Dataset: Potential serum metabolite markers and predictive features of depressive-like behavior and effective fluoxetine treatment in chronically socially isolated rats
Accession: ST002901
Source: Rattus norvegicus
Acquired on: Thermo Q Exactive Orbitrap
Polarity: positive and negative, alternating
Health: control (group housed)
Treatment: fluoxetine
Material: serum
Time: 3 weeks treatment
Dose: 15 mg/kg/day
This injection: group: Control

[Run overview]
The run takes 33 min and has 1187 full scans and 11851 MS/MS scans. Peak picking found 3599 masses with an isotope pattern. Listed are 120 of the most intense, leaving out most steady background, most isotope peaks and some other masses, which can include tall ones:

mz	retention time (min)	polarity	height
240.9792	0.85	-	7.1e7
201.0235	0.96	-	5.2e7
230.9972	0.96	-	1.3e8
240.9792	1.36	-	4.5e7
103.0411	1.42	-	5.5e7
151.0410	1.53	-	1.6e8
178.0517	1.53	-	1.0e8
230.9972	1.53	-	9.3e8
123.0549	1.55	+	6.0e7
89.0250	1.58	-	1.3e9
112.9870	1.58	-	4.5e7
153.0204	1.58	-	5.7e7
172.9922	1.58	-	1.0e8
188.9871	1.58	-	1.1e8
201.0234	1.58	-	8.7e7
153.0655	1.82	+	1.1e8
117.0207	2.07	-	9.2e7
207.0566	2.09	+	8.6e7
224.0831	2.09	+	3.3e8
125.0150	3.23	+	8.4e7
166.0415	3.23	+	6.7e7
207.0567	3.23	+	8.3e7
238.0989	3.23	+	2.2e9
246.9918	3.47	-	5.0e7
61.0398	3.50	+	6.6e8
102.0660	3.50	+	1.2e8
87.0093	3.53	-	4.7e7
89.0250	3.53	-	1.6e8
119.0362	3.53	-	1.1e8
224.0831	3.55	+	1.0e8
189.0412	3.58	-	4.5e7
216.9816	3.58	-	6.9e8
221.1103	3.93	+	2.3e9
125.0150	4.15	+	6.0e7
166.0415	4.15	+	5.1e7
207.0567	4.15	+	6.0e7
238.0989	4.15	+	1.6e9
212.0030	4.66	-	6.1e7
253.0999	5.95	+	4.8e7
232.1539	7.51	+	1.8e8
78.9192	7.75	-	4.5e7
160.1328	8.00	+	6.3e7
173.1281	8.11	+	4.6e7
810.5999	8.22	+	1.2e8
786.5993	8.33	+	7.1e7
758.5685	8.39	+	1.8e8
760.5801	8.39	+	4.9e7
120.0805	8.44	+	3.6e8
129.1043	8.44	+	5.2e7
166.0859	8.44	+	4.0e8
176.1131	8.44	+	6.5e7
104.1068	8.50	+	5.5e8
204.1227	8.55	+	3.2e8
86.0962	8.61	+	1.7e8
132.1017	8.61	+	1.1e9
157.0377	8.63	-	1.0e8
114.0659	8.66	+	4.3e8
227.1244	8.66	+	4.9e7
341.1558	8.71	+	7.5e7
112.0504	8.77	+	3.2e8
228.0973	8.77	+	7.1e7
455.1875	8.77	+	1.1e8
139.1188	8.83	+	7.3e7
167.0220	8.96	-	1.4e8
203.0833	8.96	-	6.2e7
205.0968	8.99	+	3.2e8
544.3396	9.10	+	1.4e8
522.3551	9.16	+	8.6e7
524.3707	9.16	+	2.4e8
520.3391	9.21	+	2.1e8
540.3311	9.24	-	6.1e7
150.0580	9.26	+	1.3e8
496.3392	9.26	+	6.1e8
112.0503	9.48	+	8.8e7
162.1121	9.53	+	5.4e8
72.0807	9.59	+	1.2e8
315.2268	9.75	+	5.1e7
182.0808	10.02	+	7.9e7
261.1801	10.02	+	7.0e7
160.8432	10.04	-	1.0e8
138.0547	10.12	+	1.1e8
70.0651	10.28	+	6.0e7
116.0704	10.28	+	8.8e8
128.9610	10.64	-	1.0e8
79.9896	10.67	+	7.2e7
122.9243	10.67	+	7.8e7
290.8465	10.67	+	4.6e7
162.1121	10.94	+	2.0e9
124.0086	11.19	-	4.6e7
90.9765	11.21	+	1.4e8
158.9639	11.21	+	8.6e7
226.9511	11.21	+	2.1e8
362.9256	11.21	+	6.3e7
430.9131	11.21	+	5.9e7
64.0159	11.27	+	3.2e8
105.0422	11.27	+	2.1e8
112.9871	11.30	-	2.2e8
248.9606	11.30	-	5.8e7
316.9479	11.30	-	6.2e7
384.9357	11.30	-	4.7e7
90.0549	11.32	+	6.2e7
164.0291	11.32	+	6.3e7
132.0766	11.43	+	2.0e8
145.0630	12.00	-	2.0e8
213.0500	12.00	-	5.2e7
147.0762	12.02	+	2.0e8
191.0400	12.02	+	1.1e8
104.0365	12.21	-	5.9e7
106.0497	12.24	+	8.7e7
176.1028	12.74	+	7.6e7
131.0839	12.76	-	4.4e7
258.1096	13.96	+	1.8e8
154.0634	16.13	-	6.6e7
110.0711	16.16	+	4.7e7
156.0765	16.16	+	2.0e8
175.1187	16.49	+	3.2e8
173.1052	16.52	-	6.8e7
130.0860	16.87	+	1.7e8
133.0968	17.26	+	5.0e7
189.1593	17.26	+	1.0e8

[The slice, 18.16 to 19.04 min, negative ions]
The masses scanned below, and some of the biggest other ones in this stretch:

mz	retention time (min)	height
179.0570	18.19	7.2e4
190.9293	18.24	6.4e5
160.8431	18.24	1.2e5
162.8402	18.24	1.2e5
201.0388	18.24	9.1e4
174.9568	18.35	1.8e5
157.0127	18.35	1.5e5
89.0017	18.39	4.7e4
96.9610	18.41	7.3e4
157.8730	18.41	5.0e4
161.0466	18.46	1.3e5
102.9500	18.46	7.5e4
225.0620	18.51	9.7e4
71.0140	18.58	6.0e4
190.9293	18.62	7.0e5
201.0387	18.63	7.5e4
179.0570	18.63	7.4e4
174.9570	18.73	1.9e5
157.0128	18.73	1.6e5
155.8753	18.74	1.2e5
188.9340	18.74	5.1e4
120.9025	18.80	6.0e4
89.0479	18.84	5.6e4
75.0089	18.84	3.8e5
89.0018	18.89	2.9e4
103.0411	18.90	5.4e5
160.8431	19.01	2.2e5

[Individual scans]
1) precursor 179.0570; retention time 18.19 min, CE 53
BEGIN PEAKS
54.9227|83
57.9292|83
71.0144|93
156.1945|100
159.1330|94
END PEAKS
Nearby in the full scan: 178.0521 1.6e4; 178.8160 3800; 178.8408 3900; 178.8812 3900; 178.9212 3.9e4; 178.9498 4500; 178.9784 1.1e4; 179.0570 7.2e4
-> Best ion formula, uncertain: C7H7N4O2-. A better scan would help confirm this. Some main peaks are unassigned, so the spectrum may be mixed.

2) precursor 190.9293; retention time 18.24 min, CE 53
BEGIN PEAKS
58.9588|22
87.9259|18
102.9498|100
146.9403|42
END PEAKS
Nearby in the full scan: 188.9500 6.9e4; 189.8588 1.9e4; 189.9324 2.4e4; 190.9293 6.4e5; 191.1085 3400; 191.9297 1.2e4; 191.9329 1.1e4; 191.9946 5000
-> Likely inorganic or metal-containing ion. Estimated probability 0.80.

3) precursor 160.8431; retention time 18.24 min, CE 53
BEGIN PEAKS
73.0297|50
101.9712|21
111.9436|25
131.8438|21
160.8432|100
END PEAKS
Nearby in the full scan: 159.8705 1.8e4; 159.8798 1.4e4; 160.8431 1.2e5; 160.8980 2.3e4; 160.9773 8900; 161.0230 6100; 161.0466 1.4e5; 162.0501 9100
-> Likely inorganic or metal-containing ion. Estimated probability 0.65. The spectrum may be mixed.

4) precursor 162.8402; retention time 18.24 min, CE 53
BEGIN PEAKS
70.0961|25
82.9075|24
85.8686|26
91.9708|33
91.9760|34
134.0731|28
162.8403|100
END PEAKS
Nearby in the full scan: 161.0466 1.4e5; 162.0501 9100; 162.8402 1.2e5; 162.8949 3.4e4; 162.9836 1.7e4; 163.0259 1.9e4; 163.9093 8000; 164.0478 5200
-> Likely inorganic or metal-containing ion. Estimated probability 0.65.

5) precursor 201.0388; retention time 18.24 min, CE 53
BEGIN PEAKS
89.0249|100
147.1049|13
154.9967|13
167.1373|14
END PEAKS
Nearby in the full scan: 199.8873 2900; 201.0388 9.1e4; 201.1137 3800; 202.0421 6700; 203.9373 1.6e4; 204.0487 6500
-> Best ion formula, uncertain: C7H6N4NaO2-. Another ion of the same compound would help confirm this. Estimated probability 0.77.

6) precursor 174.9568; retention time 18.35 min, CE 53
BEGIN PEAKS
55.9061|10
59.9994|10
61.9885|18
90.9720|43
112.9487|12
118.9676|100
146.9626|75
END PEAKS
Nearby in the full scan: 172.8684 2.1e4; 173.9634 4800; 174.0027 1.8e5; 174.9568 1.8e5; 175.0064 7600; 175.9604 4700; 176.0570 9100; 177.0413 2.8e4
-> Likely inorganic or metal-containing ion. A better scan would help confirm this. Estimated probability 0.78.

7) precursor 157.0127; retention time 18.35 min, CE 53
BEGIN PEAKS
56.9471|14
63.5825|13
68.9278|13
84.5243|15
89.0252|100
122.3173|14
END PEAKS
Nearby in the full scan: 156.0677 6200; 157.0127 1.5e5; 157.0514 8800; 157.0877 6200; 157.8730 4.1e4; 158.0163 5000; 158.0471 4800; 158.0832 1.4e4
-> Best ion formula, uncertain: C5H2N4NaO-. Another ion of the same compound would help confirm this. Some main peaks are unassigned, so the spectrum may be mixed.

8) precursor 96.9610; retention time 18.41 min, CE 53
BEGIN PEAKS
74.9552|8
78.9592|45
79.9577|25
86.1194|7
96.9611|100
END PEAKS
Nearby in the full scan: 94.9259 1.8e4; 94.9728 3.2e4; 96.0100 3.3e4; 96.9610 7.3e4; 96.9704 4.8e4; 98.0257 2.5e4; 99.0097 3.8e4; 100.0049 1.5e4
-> Likely inorganic or metal-containing ion. Estimated probability 0.65.

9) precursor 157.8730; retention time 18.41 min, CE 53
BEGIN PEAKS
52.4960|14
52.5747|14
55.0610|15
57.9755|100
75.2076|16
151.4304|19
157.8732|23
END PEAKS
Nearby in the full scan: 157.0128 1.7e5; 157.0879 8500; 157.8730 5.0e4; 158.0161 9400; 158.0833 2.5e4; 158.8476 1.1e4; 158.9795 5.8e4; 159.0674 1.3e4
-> Likely inorganic or metal-containing ion. A better scan would help confirm this. Estimated probability 0.78.

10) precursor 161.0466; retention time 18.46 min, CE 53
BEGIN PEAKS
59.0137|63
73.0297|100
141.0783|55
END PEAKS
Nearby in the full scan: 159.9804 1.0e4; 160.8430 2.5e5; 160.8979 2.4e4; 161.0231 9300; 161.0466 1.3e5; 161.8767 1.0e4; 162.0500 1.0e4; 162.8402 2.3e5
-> Best ion formula, uncertain: C7H5N4O-. The spectrum may be mixed.

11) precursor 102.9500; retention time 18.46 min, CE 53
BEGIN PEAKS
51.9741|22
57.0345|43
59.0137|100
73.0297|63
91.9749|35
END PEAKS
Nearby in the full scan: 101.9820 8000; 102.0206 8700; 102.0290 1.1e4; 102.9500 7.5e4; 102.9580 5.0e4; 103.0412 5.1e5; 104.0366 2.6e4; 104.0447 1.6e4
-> No confident match or formula. The spectrum may be mixed.

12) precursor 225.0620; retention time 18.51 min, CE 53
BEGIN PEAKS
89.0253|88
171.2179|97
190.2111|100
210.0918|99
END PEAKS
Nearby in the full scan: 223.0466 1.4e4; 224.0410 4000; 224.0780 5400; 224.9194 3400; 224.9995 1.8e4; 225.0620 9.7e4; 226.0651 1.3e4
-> Best ion formula, uncertain: C8H9N4O4-. Another ion of the same compound would help confirm this. Some main peaks are unassigned, so the spectrum may be mixed.

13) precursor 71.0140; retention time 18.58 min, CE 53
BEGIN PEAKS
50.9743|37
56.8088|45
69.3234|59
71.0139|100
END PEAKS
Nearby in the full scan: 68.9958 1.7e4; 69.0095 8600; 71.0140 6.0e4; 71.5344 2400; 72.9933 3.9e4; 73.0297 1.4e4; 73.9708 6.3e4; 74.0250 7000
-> Best ion formula, uncertain: C3H3O2-. Another ion of the same compound would help confirm this. Some main peaks are unassigned, so the spectrum may be mixed.

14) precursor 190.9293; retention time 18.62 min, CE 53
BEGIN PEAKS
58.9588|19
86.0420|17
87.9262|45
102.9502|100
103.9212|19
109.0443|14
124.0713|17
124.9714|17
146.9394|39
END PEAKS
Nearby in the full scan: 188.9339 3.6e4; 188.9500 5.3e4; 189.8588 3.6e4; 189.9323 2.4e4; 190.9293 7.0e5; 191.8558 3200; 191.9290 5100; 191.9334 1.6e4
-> Likely inorganic or metal-containing ion. Estimated probability 0.80.

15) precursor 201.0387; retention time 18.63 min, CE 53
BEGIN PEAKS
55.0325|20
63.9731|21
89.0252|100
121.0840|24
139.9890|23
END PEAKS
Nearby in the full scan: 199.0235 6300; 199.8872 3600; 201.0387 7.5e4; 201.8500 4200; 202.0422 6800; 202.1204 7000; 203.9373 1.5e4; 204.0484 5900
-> Best ion formula, uncertain: C7H6N4NaO2-. Another ion of the same compound would help confirm this. Estimated probability 0.82.

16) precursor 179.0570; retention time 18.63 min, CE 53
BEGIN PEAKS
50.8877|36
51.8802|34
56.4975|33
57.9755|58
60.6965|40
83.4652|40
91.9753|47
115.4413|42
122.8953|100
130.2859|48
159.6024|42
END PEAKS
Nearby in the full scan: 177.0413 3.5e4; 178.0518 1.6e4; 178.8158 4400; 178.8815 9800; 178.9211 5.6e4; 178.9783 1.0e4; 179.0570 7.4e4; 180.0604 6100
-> Best ion formula, uncertain: C7H7N4O2-. A better scan would help confirm this. Some main peaks are unassigned, so the spectrum may be mixed. The spectrum may be mixed.

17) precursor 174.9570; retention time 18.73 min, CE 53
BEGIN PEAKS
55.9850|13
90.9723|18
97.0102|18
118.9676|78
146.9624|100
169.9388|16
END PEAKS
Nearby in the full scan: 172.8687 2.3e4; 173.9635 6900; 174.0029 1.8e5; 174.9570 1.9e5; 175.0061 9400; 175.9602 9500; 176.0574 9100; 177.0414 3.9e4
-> Likely calcium adduct ion: CaC3H3O6-. Estimated probability 0.89.

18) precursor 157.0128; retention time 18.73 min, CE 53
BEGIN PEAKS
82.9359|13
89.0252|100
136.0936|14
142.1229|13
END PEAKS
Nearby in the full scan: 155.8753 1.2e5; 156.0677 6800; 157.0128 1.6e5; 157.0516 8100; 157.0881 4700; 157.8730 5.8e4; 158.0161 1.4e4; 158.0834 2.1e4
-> Best ion formula, uncertain: C5H2N4NaO-. Another ion of the same compound would help confirm this. Some main peaks are unassigned, so the spectrum may be mixed.

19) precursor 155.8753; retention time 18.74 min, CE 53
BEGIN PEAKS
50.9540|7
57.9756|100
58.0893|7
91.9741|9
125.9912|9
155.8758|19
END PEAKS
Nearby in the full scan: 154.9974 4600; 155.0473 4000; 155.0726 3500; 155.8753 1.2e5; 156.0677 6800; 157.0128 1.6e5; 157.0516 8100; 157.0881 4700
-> Likely inorganic or metal-containing ion. Estimated probability 0.65.

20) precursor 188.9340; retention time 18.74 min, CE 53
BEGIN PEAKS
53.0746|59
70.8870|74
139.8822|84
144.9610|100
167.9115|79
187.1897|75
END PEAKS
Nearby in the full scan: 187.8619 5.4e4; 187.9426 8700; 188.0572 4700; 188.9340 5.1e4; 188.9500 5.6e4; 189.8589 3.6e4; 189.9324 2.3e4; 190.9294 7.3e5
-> Likely inorganic or metal-containing ion. Estimated probability 0.65. The spectrum may be mixed.

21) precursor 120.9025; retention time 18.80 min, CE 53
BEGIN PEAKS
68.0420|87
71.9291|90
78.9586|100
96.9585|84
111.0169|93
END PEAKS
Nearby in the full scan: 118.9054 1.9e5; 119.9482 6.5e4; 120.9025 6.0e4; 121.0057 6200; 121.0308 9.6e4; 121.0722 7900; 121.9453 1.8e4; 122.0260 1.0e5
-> Likely inorganic or metal-containing ion. Estimated probability 0.65. The spectrum may be mixed.

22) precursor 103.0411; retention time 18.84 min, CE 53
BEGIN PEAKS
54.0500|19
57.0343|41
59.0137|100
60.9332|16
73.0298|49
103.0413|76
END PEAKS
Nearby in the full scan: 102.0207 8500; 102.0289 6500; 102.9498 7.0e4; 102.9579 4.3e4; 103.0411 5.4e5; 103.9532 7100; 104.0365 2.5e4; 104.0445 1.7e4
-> Losses from the precursor: CH2O to 73.0298.

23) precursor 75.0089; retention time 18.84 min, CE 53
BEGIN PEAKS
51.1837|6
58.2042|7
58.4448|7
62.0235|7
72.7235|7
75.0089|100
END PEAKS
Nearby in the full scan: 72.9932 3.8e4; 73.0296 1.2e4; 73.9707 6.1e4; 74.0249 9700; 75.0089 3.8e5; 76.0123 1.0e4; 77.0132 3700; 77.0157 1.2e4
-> Ion formula C2H3O3-; adduct and structure open. A better scan would help confirm this.

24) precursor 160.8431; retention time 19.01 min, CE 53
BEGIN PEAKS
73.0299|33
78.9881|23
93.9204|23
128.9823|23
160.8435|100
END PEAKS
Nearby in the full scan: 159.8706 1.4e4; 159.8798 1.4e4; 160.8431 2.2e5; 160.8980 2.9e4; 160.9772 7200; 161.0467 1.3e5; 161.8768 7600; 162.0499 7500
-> Likely inorganic or metal-containing ion. Estimated probability 0.65.

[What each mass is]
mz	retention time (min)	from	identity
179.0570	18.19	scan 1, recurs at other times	tentatively C7H7N4O2- (the spectrum may be mixed) (perhaps background, or a peak's tail)
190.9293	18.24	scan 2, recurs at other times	probably an inorganic or metal-containing ion (perhaps background, or a peak's tail)
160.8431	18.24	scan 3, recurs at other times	probably an inorganic or metal-containing ion (perhaps background, or a peak's tail)
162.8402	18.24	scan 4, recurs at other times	probably an inorganic or metal-containing ion (perhaps background, or a peak's tail)
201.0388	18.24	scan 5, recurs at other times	tentatively C7H6N4NaO2- (perhaps background, or a peak's tail)
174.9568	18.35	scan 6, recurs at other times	probably an inorganic or metal-containing ion (perhaps background, or a peak's tail)
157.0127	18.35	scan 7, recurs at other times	tentatively C5H2N4NaO- (the spectrum may be mixed) (perhaps background, or a peak's tail)
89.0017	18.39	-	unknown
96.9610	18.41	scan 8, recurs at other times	probably an inorganic or metal-containing ion (perhaps background, or a peak's tail)
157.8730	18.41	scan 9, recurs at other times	probably an inorganic or metal-containing ion (perhaps background, or a peak's tail)
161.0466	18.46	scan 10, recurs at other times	tentatively C7H5N4O- (the spectrum may be mixed) (perhaps background, or a peak's tail)
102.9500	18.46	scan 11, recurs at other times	unknown (perhaps background, or a peak's tail)
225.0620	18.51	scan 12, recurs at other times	tentatively C8H9N4O4- (the spectrum may be mixed) (perhaps background, or a peak's tail)
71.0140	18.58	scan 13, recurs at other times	tentatively C3H3O2- (the spectrum may be mixed) (perhaps background, or a peak's tail)
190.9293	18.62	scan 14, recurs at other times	probably an inorganic or metal-containing ion (perhaps background, or a peak's tail)
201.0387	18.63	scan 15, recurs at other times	tentatively C7H6N4NaO2- (perhaps background, or a peak's tail)
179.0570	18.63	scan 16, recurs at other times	tentatively C7H7N4O2- (the spectrum may be mixed) (perhaps background, or a peak's tail)
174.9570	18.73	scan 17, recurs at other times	probably a calcium adduct ion (perhaps background, or a peak's tail)
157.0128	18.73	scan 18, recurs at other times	tentatively C5H2N4NaO- (the spectrum may be mixed) (perhaps background, or a peak's tail)
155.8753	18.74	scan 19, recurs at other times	probably an inorganic or metal-containing ion (perhaps background, or a peak's tail)
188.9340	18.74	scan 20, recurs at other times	probably an inorganic or metal-containing ion (perhaps background, or a peak's tail)
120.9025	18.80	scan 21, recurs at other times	probably an inorganic or metal-containing ion (perhaps background, or a peak's tail)
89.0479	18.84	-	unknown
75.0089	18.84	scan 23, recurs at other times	probably C2H3O3- (perhaps background, or a peak's tail)
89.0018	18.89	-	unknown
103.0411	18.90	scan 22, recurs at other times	unknown (perhaps background, or a peak's tail)
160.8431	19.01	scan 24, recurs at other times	probably an inorganic or metal-containing ion (perhaps background, or a peak's tail)